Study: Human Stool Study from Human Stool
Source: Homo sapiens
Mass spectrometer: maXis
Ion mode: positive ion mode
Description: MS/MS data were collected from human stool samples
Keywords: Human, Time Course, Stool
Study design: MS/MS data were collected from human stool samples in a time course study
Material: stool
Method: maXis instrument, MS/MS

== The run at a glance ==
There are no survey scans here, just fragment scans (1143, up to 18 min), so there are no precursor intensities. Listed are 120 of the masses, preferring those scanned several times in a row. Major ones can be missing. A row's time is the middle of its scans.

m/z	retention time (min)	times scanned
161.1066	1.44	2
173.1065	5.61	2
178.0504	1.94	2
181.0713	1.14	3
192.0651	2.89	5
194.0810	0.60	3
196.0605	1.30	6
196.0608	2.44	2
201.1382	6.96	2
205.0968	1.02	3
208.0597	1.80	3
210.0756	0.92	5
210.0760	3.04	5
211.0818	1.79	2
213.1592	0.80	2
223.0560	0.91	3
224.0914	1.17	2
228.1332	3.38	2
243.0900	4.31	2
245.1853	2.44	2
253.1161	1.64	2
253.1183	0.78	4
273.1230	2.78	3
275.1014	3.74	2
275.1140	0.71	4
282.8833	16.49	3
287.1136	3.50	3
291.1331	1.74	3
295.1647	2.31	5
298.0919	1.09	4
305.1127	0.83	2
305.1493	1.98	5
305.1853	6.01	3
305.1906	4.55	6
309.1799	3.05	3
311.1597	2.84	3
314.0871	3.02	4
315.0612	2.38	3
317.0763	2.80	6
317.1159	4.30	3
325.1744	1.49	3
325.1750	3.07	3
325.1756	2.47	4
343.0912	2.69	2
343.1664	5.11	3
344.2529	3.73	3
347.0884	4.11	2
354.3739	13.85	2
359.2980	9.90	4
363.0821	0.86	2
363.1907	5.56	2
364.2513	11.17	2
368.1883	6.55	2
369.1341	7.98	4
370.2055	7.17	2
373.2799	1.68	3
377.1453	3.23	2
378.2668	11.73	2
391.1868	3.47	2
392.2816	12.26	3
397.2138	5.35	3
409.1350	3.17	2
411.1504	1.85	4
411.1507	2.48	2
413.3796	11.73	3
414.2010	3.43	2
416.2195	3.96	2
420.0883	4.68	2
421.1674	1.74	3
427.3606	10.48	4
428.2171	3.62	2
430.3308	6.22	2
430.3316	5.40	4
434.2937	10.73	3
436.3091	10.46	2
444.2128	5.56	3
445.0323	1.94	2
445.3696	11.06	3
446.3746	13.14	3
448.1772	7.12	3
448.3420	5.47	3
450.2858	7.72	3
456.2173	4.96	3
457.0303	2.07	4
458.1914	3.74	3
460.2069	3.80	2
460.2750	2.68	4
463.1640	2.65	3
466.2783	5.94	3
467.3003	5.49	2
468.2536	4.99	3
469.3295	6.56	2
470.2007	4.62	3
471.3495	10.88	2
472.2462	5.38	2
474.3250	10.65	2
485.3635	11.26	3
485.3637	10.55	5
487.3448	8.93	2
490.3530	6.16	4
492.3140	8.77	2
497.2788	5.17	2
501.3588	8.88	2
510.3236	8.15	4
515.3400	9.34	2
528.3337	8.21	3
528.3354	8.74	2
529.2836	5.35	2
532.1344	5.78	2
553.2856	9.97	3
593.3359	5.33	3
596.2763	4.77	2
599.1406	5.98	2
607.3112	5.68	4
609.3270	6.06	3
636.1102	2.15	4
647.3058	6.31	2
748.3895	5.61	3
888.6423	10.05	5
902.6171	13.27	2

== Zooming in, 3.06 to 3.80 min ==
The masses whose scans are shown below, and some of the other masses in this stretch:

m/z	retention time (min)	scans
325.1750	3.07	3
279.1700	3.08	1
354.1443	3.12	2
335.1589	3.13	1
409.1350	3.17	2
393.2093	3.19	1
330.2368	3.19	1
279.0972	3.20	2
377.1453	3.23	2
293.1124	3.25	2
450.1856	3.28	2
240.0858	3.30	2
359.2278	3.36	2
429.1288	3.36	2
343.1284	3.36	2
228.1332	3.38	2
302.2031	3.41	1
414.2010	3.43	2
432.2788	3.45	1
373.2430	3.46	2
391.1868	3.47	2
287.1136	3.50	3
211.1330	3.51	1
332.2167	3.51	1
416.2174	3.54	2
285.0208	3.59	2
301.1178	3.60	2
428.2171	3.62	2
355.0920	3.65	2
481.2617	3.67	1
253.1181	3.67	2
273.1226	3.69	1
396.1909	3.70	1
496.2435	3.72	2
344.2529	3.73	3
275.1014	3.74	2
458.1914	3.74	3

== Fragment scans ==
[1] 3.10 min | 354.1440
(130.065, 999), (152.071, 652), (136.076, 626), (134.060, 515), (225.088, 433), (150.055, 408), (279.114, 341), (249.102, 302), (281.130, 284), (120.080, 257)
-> Tentative composition C19H20N3O4+. A better scan would help confirm this. Confidence 0.64.
Peaks:
- 281.130 C17H17N2O2+ (C2H3NO2 lost)
- 279.114 C17H15N2O2+ (C2H5NO2 lost)
- 249.102 C16H13N2O+
- 225.088 C10H13N2O4+
- 152.071 C8H10NO2+
- 150.055 C8H8NO2+
- 136.076 C8H10NO+
- 134.060 C8H8NO+
- 130.065 C9H8N+
- 120.080 C8H10N+
Chance of each structure for C19H19N3O4 [M+H]+:
- Cc1ncc(CO)c(C2NC(C(=O)O)Cc3c2[nH]c2ccccc32)c1O, p=0.25
- Cc1ncc(CO)c(C=NC(Cc2c[nH]c3ccccc23)C(=O)O)c1O, p=0.05
- none of these, p=0.70

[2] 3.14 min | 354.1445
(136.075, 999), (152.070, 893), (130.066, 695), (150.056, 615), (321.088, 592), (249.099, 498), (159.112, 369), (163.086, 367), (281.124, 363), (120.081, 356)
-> Ion C19H20N3O4+, likely [M+H]+ of C19H19N3O4; structure open. A better scan would help confirm this. Confidence 0.74.
Peaks:
- 163.086 C9H11N2O+
- 152.070 C8H10NO2+
- 150.056 C8H8NO2+
- 136.075 C8H10NO+
- 130.066 C9H8N+
- 120.081 C8H10N+
Chance of each structure for C19H19N3O4 [M+H]+:
- Cc1ncc(CO)c(C2NC(C(=O)O)Cc3c2[nH]c2ccccc32)c1O, p=0.33
- Cc1ncc(CO)c(C=NC(Cc2c[nH]c3ccccc23)C(=O)O)c1O, p=0.07
- none of these, p=0.60

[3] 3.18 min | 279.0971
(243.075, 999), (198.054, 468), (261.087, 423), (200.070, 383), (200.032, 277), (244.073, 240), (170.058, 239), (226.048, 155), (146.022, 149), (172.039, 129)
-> Likely metal adduct ion. Confidence 0.65.

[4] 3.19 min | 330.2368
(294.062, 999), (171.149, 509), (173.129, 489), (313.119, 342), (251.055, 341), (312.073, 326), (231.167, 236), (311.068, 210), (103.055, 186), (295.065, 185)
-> Tentative composition C16H32N3O4+. A better scan would help confirm this. Much of the strong signal is not assigned to this ion.

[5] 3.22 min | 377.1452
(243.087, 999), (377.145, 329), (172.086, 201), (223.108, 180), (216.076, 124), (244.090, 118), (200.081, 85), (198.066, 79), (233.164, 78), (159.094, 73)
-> Likely Riboflavin, Cc1cc2nc3c(=O)[nH]c(=O)nc-3n(CC(O)C(O)C(O)CO)c2cc1C (C17H20N4O6, [M+H]+). Confidence 0.87. Likely class: Pteridines and derivatives.
Peaks:
- 377.145 C17H21N4O6+ precursor
- 233.164 C14H21N2O+
- 223.108 C11H15N2O3+
- 216.076 C11H10N3O2+
- 200.081 C11H10N3O+
- 198.066 C11H8N3O+
- 172.086 C10H10N3+
Chance of each structure for C17H20N4O6 [M+H]+:
- Riboflavin, Cc1cc2nc3c(=O)[nH]c(=O)nc-3n(CC(O)C(O)C(O)CO)c2cc1C, p=0.87
- none of these, p=0.13

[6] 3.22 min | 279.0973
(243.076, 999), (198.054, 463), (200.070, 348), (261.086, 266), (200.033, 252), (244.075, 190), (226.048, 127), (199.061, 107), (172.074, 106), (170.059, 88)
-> Likely metal adduct ion. Confidence 0.65.

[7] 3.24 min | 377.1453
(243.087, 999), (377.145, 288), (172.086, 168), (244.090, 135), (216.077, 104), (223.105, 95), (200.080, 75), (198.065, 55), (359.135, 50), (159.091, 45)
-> Best structure, with high confidence: Riboflavin, Cc1cc2nc3c(=O)[nH]c(=O)nc-3n(CC(O)C(O)C(O)CO)c2cc1C (C17H20N4O6, [M+H]+). Confidence 0.91.
Peaks:
- 377.145 C17H21N4O6+ precursor
- 359.135 C17H19N4O5+ (H2O lost)
- 216.077 C11H10N3O2+
- 200.080 C11H10N3O+
- 198.065 C11H8N3O+
- 172.086 C10H10N3+
- 159.091 C10H11N2+
Chance of each structure for C17H20N4O6 [M+H]+:
- Riboflavin, Cc1cc2nc3c(=O)[nH]c(=O)nc-3n(CC(O)C(O)C(O)CO)c2cc1C, p=0.91
- none of these, p=0.09

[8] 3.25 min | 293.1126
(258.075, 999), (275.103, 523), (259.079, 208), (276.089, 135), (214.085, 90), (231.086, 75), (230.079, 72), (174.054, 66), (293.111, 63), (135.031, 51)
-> Composition C14H17N2O5+; not identified further. Confidence 1.00.
Peaks:
- 293.111 C14H17N2O5+ precursor
- 276.089 C14H14NO5+ (NH3 lost)
- 275.103 C14H15N2O4+ (H2O lost)
- 258.075 C14H12NO4+ (H2O + NH3 lost)
- 230.079 C13H12NO3+ (CH5NO2 lost)
- 214.085 C13H12NO2+ (CH5NO3 lost)
- 174.054 C10H8NO2+

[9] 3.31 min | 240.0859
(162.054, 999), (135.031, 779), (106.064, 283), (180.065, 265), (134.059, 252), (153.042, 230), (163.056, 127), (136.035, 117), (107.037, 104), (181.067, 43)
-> Ion C11H14NO5+, likely [M+H]+ of C11H13NO5; structure open. Confidence 0.99. Likely class: Carboxylic acids and derivatives.
Peaks:
- 180.065 C9H10NO3+ (C2H4O2 lost)
- 162.054 C9H8NO2+ (C2H6O3 lost)
- 134.059 C8H8NO+
- 106.064 C7H8N+

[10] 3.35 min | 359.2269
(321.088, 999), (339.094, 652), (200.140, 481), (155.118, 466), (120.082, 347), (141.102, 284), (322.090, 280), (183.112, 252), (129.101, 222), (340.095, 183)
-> Ion C16H31N4O5+, likely [M+H]+ of C16H30N4O5; structure open. A better scan would help confirm this. Confidence 0.78.
Peaks:
- 200.140 C9H18N3O2+
- 183.112 C9H15N2O2+
- 155.118 C8H15N2O+
- 141.102 C7H13N2O+
- 129.101 C6H13N2O+
- 120.082 C8H10N+

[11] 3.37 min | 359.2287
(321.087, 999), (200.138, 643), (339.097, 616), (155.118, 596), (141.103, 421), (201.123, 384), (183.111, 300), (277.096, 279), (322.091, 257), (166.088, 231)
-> Tentative composition C16H31N4O5+. A better scan would help confirm this. Confidence 0.87.
Peaks:
- 201.123 C9H17N2O3+
- 200.138 C9H18N3O2+
- 155.118 C8H15N2O+
- 141.103 C7H13N2O+

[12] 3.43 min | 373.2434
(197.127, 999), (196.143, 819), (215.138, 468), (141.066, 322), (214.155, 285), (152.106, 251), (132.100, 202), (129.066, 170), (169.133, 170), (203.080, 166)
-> Ion C17H33N4O5+, likely [M+H]+ of C17H32N4O5; structure open. Confidence 0.84.
Peaks:
- 215.138 C10H19N2O3+
- 214.155 C10H20N3O2+
- 203.080 C11H11N2O2+
- 197.127 C10H17N2O2+
- 196.143 C10H18N3O+
- 169.133 C9H17N2O+
- 152.106 C9H14NO+
- 141.066 C6H9N2O2+
- 129.066 C5H9N2O2+

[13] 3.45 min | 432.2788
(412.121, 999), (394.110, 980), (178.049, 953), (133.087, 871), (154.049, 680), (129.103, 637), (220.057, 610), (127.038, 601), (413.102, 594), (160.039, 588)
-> Composition C18H42NO10+; not identified further. A better scan would help confirm this.

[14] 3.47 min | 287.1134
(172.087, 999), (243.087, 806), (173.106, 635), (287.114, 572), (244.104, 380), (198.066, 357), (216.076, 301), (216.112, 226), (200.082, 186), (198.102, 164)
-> Likely 10-(2-hydroxyethyl)-7,8-dimethylbenzo[g]pteridine-2,4-dione, Cc1cc2nc3c(=O)[nH]c(=O)nc-3n(CCO)c2cc1C (C14H14N4O3, [M+H]+). Confidence 0.75.
Peaks:
- 287.114 C14H15N4O3+ precursor
- 243.087 C12H11N4O2+ (C2H4O lost)
- 216.112 C12H14N3O+ (C2HNO2 lost)
- 216.076 C11H10N3O2+ (C3H5NO lost)
- 200.082 C11H10N3O+ (C3H5NO2 lost)
- 198.102 C12H12N3+ (C2H3NO3 lost)
- 198.066 C11H8N3O+ (C3H7NO2 lost)
- 173.106 C11H13N2+
- 172.087 C10H10N3+
Chance of each structure for C14H14N4O3 [M+H]+:
- 10-(2-hydroxyethyl)-7,8-dimethylbenzo[g]pteridine-2,4-dione, Cc1cc2nc3c(=O)[nH]c(=O)nc-3n(CCO)c2cc1C, p=0.75
- none of these, p=0.25

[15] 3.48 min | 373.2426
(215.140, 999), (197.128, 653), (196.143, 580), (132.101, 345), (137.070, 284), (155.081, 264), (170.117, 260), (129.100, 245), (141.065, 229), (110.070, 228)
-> Ion C17H33N4O5+, likely [M+H]+ of C17H32N4O5; structure open. A better scan would help confirm this. Confidence 0.80.
Peaks:
- 215.140 C10H19N2O3+
- 197.128 C10H17N2O2+
- 196.143 C10H18N3O+
- 170.117 C9H16NO2+
- 155.081 C7H11N2O2+
- 141.065 C6H9N2O2+
- 137.070 C7H9N2O+
- 132.101 C6H14NO2+
- 129.100 C6H13N2O+
- 110.070 C5H8N3+

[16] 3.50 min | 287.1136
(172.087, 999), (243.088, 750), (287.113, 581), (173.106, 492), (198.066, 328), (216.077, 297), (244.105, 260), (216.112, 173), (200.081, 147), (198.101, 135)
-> Likely 10-(2-hydroxyethyl)-7,8-dimethylbenzo[g]pteridine-2,4-dione, Cc1cc2nc3c(=O)[nH]c(=O)nc-3n(CCO)c2cc1C (C14H14N4O3, [M+H]+). Confidence 0.76.
Peaks:
- 287.113 C14H15N4O3+ precursor
- 244.105 C13H14N3O2+ (HNCO lost)
- 243.088 C12H11N4O2+ (C2H4O lost)
- 216.112 C12H14N3O+ (C2HNO2 lost)
- 216.077 C11H10N3O2+ (C3H5NO lost)
- 200.081 C11H10N3O+ (C3H5NO2 lost)
- 198.101 C12H12N3+ (C2H3NO3 lost)
- 198.066 C11H8N3O+ (C3H7NO2 lost)
- 173.106 C11H13N2+
- 172.087 C10H10N3+
Chance of each structure for C14H14N4O3 [M+H]+:
- 10-(2-hydroxyethyl)-7,8-dimethylbenzo[g]pteridine-2,4-dione, Cc1cc2nc3c(=O)[nH]c(=O)nc-3n(CCO)c2cc1C, p=0.76
- none of these, p=0.24

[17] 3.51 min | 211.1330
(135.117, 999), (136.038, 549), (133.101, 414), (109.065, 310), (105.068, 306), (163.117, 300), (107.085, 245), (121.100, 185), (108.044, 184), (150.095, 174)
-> Tentative composition C12H19O3+. Much of the strong signal is not assigned to this ion.

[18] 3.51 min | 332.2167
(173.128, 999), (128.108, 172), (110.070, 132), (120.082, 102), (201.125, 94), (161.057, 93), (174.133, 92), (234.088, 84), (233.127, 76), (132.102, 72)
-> Ion C15H30N3O5+, likely [M+H]+ of C15H29N3O5; structure open. A better scan would help confirm this. Confidence 0.90.
Peaks:
- 233.127 C13H17N2O2+
- 173.128 C8H17N2O2+
- 161.057 C5H9N2O4+
- 132.102 C6H14NO2+
- 128.108 C7H14NO+
- 120.082 C8H10N+
- 110.070 C5H8N3+

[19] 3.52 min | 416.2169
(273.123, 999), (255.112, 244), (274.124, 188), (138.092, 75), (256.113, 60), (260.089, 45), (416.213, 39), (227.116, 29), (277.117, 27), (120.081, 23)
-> Tentative composition C22H30N3O5+. Confidence 0.62.
Peaks:
- 416.213 C22H30N3O5+ precursor
- 273.123 C15H17N2O3+
- 260.089 C14H14NO4+
- 255.112 C15H15N2O2+
- 138.092 C8H12NO+

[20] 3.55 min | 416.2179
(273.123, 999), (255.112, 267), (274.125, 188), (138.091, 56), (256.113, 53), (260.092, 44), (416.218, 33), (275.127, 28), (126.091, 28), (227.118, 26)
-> Ion C20H31N3NaO5+, likely [M+Na]+ of C20H31N3O5; structure open. This ion alone may not settle the call. Confidence 0.74.

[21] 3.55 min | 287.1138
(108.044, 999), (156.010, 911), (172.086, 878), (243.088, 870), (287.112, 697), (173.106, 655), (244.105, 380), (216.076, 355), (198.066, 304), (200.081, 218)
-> Composition C14H15N4O3+; not identified further. Confidence 0.93. Likely class: Pteridines and derivatives.
Peaks:
- 287.112 C14H15N4O3+ precursor
- 244.105 C13H14N3O2+ (HNCO lost)
- 243.088 C12H11N4O2+ (C2H4O lost)
- 216.076 C11H10N3O2+ (C3H5NO lost)
- 200.081 C11H10N3O+ (C3H5NO2 lost)
- 198.066 C11H8N3O+ (C3H7NO2 lost)
- 173.106 C11H13N2+
- 172.086 C10H10N3+
- 108.044 C6H6NO+

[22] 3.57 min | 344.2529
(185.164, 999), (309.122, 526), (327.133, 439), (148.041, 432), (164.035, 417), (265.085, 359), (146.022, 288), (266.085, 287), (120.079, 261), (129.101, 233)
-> Composition C17H34N3O4+; not identified further. A better scan would help confirm this. Much of the strong signal is not assigned to this ion.

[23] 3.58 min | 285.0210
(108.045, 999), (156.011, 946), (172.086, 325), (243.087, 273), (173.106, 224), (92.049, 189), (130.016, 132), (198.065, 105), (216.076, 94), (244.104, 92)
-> Likely Sulfaclozine, Nc1ccc(S(=O)(=O)Nc2cncc(Cl)n2)cc1 or a close isomer (C10H9ClN4O2S, [M+H]+). Confidence 0.89.
Peaks:
- 172.086 C10H10N3+
- 156.011 C6H6NO2S+
- 130.016 C4H5ClN3+
- 108.045 C6H6NO+
- 92.049 C6H6N+
Chance of each structure for C10H9ClN4O2S [M+H]+:
- Sulfaclozine, Nc1ccc(S(=O)(=O)Nc2cncc(Cl)n2)cc1, p=0.35
- Sulfachloropyridazine, Nc1ccc(S(=O)(=O)Nc2ccc(Cl)nn2)cc1, p=0.19
- sulfachlorpyrazine, Nc1ccc(S(=O)(=O)Nc2cnc(Cl)cn2)cc1, p=0.04
- none of these, p=0.42

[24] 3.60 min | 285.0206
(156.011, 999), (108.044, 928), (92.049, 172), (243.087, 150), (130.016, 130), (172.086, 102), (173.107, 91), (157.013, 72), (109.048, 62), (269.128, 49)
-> Likely Sulfachloropyridazine, Nc1ccc(S(=O)(=O)Nc2ccc(Cl)nn2)cc1 (C10H9ClN4O2S, [M+H]+). Confidence 0.87.
Peaks:
- 172.086 C10H10N3+
- 156.011 C6H6NO2S+
- 130.016 C4H5ClN3+
- 108.044 C6H6NO+
- 92.049 C6H6N+
Chance of each structure for C10H9ClN4O2S [M+H]+:
- Sulfachloropyridazine, Nc1ccc(S(=O)(=O)Nc2ccc(Cl)nn2)cc1, p=0.87
- Sulfaclozine, Nc1ccc(S(=O)(=O)Nc2cncc(Cl)n2)cc1, p=0.04
- none of these, p=0.09

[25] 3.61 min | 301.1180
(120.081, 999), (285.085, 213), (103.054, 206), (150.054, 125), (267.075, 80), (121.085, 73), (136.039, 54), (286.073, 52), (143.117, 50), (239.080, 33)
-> Ion C16H17N2O4+, likely [M+H]+ of C16H16N2O4; structure open. Confidence 0.96. Likely class: Carboxylic acids and derivatives.
Peaks:
- 285.085 C15H13N2O4+ (CH4 lost)
- 267.075 C15H11N2O3+
- 150.054 C8H8NO2+
- 136.039 C7H6NO2+
- 120.081 C8H10N+
- 103.054 C8H7+
Chance of each structure for C16H16N2O4 [M+H]+:
- NC(Cc1ccccc1)C(=O)Nc1ccc(O)c(C(=O)O)c1 (in silico), p=0.11
- none of these, p=0.89

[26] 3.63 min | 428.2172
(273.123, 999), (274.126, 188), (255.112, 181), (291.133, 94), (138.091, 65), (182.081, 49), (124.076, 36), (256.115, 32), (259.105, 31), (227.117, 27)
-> Composition C23H30N3O5+; not identified further. Confidence 0.97.
Peaks:
- 291.133 C15H19N2O4+
- 273.123 C15H17N2O3+
- 255.112 C15H15N2O2+
- 182.081 C9H12NO3+
- 138.091 C8H12NO+

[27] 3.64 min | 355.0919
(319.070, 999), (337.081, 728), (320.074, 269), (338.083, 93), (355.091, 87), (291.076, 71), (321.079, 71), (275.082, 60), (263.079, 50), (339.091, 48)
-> Ion C18H15N2O6+, likely [M+H]+ of C18H14N2O6; structure open. Confidence 0.80.
Peaks:
- 355.091 C18H15N2O6+ precursor
- 337.081 C18H13N2O5+ (H2O lost)
- 319.070 C18H11N2O4+ (2 H2O lost)
- 291.076 C17H11N2O3+ (CH2O2 + H2O lost)
- 275.082 C17H11N2O2+ (CH4O4 lost)
Chance of each structure for C18H14N2O6 [M+H]+:
- pyrazolofluostatin B, CC1(O)c2[nH]nc3c(O)c4c(c(c23)C(O)C1O)C(=O)c1cccc(O)c1-4, p=0.17
- none of these, p=0.83

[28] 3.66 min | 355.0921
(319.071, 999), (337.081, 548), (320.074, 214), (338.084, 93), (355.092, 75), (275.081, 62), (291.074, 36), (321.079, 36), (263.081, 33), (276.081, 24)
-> Ion C18H15N2O6+, likely [M+H]+ of C18H14N2O6; structure open. Confidence 0.81.
Peaks:
- 355.092 C18H15N2O6+ precursor
- 337.081 C18H13N2O5+ (H2O lost)
- 319.071 C18H11N2O4+ (2 H2O lost)
- 275.081 C17H11N2O2+ (CH4O4 lost)
Chance of each structure for C18H14N2O6 [M+H]+:
- pyrazolofluostatin B, CC1(O)c2[nH]nc3c(O)c4c(c(c23)C(O)C1O)C(=O)c1cccc(O)c1-4, p=0.18
- none of these, p=0.82

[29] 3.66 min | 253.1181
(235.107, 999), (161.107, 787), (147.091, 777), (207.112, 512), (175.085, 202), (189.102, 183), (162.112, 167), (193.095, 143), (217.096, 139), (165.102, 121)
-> Ion C12H17N2O4+, likely [M+H]+ of C12H16N2O4; structure open. Confidence 0.99. Likely class: Diazines.
Peaks:
- 235.107 C12H15N2O3+ (H2O lost)
- 217.096 C12H13N2O2+ (2 H2O lost)
- 207.112 C11H15N2O2+ (CH2O2 lost)
- 193.095 C10H13N2O2+ (C2H4O2 lost)
- 189.102 C11H13N2O+ (CH2O2 + H2O lost)
- 175.085 C10H11N2O+ (C2H6O3 lost)
- 165.102 C9H13N2O+ (C3H4O3 lost)
- 161.107 C10H13N2+ (C2H4O4 lost)
- 147.091 C9H11N2+
Chance of each structure for C12H16N2O4 [M+H]+:
- 3-ethyl-2,5-pyrazinedipropanoic acid, CCc1nc(CCC(=O)O)cnc1CCC(=O)O, p=0.43
- Cc1nc(CCC(=O)O)c(C)nc1CCC(=O)O, p=0.11
- O=C(O)CCCc1cnc(CCCC(=O)O)cn1 (in silico), p=0.03
- none of these, p=0.43

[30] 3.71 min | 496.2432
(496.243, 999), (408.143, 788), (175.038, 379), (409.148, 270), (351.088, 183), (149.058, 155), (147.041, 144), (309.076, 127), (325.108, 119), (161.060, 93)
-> Ion C27H34N3O6+, likely [M+H]+ of C27H33N3O6; structure open. Confidence 0.76.
Peaks:
- 496.243 C27H34N3O6+ precursor
- 408.143 C23H22NO6+ (C4H12N2 lost)
- 351.088 C20H15O6+
- 325.108 C19H17O5+
- 309.076 C18H13O5+
- 175.038 C10H7O3+
- 161.060 C10H9O2+
- 147.041 C4H7N2O4+
Chance of each structure for C27H33N3O6 [M+H]+:
- COc1ccc2cc1Oc1cc(cc(OC)c1O)C=CC(=O)NCCCCNCCCNC(=O)C=C2, p=0.07
- COc1cc2cc(OC)c1C=CC(=O)NCCCCNCCCNC(=O)C=Cc1ccc(O)c(c1)O2, p=0.04
- COc1cc2ccc1Oc1cc(cc(OC)c1O)C=CC(=O)NCCCCNCCCNC(=O)C=C2 (in silico), p=0.04
- none of these, p=0.85

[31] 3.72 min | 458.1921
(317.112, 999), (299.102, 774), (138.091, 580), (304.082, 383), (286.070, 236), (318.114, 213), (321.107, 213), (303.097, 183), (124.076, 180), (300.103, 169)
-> Tentative composition C23H28N3O7+. Confidence 0.82.
Peaks:
- 321.107 C15H17N2O6+
- 317.112 C16H17N2O5+
- 304.082 C15H14NO6+
- 303.097 C15H15N2O5+
- 299.102 C16H15N2O4+
- 286.070 C15H12NO5+
- 138.091 C8H12NO+
- 124.076 C7H10NO+

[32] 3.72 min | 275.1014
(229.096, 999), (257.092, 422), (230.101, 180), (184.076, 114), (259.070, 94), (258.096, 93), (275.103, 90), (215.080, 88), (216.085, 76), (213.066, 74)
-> Elutes with scan 29, and the two masses fit one molecule, C12H16N2O4, as [M+H]+ there and [M+Na]+ here. [M+Na]+ of C12H16N2O4; a weak lead is 3-ethyl-2,5-pyrazinedipropanoic acid, CCc1nc(CCC(=O)O)cnc1CCC(=O)O or something close to it. This ion alone may not settle the call. Confidence 0.51.
Peaks:
- 275.103 C12H16N2NaO4+ precursor
- 259.070 C11H12N2NaO4+ (CH4 lost)
- 257.092 C12H14N2NaO3+ (H2O lost)
- 229.096 C11H14N2NaO2+ (CH2O2 lost)
- 215.080 C10H12N2NaO2+ (C2H4O2 lost)
- 184.076 C12H10NO+

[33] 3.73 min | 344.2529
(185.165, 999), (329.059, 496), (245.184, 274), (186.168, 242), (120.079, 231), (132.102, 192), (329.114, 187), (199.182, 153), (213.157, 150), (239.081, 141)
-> Tentative composition C17H34N3O4+. A better scan would help confirm this. Confidence 0.78.
Peaks:
- 245.184 C12H25N2O3+ (C5H9NO lost)
- 213.157 C11H21N2O2+
- 199.182 C11H23N2O+
- 185.165 C10H21N2O+
- 132.102 C6H14NO2+
- 120.079 C8H10N+
Chance of each structure for C17H33N3O4 [M+H]+:
- Val-Ile-Ile, CCC(C)C(NC(=O)C(NC(=O)C(N)C(C)C)C(C)CC)C(=O)O, p=0.14
- Val-Ile-Leu, CCC(C)C(NC(=O)C(N)C(C)C)C(=O)NC(CC(C)C)C(=O)O, p=0.08
- Ile-Val-Leu, CCC(C)C(N)C(=O)NC(C(=O)NC(CC(C)C)C(=O)O)C(C)C, p=0.06
- Val-Leu-Ile, CCC(C)C(NC(=O)C(CC(C)C)NC(=O)C(N)C(C)C)C(=O)O, p=0.05
- none of these, p=0.67

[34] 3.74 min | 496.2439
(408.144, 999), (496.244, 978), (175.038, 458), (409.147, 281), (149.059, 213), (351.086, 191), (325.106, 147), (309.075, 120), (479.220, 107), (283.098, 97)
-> Ion C27H34N3O6+, likely [M+H]+ of C27H33N3O6; structure open. A better scan would help confirm this. Confidence 0.82.
Peaks:
- 496.244 C27H34N3O6+ precursor
- 479.220 C27H31N2O6+ (NH3 lost)
- 408.144 C23H22NO6+ (C4H12N2 lost)
- 351.086 C20H15O6+
- 325.106 C19H17O5+
- 309.075 C18H13O5+
- 283.098 C17H15O4+
- 175.038 C10H7O3+
- 149.059 C9H9O2+
Chance of each structure for C27H33N3O6 [M+H]+:
- COc1ccc2cc1Oc1cc(cc(OC)c1O)C=CC(=O)NCCCCNCCCNC(=O)C=C2, p=0.06
- COc1cc2ccc1Oc1cc(cc(OC)c1O)C=CC(=O)NCCCCNCCCNC(=O)C=C2 (in silico), p=0.04
- COc1c2ccc(c1OC)Oc1cc(ccc1O)C=CC(=O)NCCCNCCCCNC(=O)C=C2, p=0.03
- none of these, p=0.87

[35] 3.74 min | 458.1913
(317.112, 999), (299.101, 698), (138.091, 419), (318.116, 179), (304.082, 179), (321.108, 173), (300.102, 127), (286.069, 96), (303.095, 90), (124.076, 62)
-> Tentative composition C23H28N3O7+. Confidence 0.82.
Peaks:
- 321.108 C15H17N2O6+
- 317.112 C16H17N2O5+
- 304.082 C15H14NO6+
- 303.095 C15H15N2O5+
- 299.101 C16H15N2O4+
- 138.091 C8H12NO+
- 124.076 C7H10NO+

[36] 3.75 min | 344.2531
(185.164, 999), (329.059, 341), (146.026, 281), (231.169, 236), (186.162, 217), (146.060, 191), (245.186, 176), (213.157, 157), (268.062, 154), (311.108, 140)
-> Tentative composition C17H34N3O4+. A better scan would help confirm this. Confidence 0.87.
Peaks:
- 245.186 C12H25N2O3+ (C5H9NO lost)
- 231.169 C11H23N2O3+
- 213.157 C11H21N2O2+
- 185.164 C10H21N2O+
- 146.060 C9H8NO+
Chance of each structure for C17H33N3O4 [M+H]+:
- Val-Ile-Ile, CCC(C)C(NC(=O)C(NC(=O)C(N)C(C)C)C(C)CC)C(=O)O, p=0.17
- Val-Leu-Ile, CCC(C)C(NC(=O)C(CC(C)C)NC(=O)C(N)C(C)C)C(=O)O, p=0.13
- Val-Ile-Leu, CCC(C)C(NC(=O)C(N)C(C)C)C(=O)NC(CC(C)C)C(=O)O, p=0.05
- none of these, p=0.65

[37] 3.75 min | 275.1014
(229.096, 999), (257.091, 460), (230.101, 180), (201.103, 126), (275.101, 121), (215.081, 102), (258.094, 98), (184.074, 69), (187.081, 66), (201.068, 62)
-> Comes out with scan 29, and the two masses fit one molecule, C12H16N2O4, as [M+H]+ there and [M+Na]+ here. Without that clue: Tentative composition C14H15N2O4+. A better scan would help confirm this. Confidence 0.74.
Peaks:
- 275.101 C14H15N2O4+ precursor
- 257.091 C14H13N2O3+ (H2O lost)
- 229.096 C13H13N2O2+ (CH2O2 lost)
- 215.081 C12H11N2O2+ (C2H4O2 lost)
- 201.103 C12H13N2O+ (C2H2O3 lost)
- 201.068 C11H9N2O2+ (C3H6O2 lost)

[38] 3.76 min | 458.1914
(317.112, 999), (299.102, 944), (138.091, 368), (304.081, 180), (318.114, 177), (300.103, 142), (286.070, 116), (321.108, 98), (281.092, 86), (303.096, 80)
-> Tentative composition C23H28N3O7+. Confidence 0.82.
Peaks:
- 321.108 C15H17N2O6+
- 317.112 C16H17N2O5+
- 304.081 C15H14NO6+
- 303.096 C15H15N2O5+
- 299.102 C16H15N2O4+
- 286.070 C15H12NO5+
- 281.092 C16H13N2O3+
- 138.091 C8H12NO+

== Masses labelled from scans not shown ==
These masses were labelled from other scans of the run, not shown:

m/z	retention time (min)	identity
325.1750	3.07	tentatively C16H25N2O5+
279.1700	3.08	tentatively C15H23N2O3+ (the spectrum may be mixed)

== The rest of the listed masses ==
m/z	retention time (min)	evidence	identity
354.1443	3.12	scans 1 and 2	probably C19H19N3O4 [M+H]+
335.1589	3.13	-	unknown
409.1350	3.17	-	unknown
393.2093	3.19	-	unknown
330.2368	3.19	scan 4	tentatively C16H32N3O4+ (the spectrum may be mixed)
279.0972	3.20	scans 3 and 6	probably a metal adduct ion
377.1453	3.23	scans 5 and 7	likely Riboflavin, C17H20N4O6 [M+H]+
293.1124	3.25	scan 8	C14H17N2O5+
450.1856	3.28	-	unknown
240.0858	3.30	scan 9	probably C11H13NO5 [M+H]+
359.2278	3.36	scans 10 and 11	probably C16H30N4O5 [M+H]+
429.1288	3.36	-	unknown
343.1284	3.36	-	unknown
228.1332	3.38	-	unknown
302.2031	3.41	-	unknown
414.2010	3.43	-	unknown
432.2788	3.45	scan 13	probably C18H42NO10+
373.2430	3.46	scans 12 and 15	probably C17H32N4O5 [M+H]+
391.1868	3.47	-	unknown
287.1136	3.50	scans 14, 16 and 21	likely 10-(2-hydroxyethyl)-7,8-dimethylbenzo[g]pteridine-2,4-dione, C14H14N4O3 [M+H]+
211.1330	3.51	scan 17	tentatively C12H19O3+ (the spectrum may be mixed)
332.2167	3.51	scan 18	probably C15H29N3O5 [M+H]+
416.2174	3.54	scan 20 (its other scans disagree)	probably C20H31N3O5 [M+Na]+
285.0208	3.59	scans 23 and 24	likely Sulfaclozine or an isomer, C10H9ClN4O2S [M+H]+, often an added standard
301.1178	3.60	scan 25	probably C16H16N2O4 [M+H]+
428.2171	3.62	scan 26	C23H30N3O5+
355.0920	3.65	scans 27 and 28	probably C18H14N2O6 [M+H]+
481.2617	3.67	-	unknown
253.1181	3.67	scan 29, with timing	probably [M+H]+ of the molecule that gives 275.1014 (tentatively 3-ethyl-2,5-pyrazinedipropanoic acid or an isomer)
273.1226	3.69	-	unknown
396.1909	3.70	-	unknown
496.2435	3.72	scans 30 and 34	probably C27H33N3O6 [M+H]+
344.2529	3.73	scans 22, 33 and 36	probably C17H34N3O4+ (the spectrum may be mixed)
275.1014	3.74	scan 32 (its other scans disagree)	tentatively 3-ethyl-2,5-pyrazinedipropanoic acid or an isomer, C12H16N2O4 [M+Na]+
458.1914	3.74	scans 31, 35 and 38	tentatively C23H28N3O7+

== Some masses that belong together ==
- At 3.74 min, 2 masses probably come from one molecule, tentatively 3-ethyl-2,5-pyrazinedipropanoic acid or an isomer (C12H16N2O4): 275.1014 [M+Na]+ and 253.1181 [M+H]+.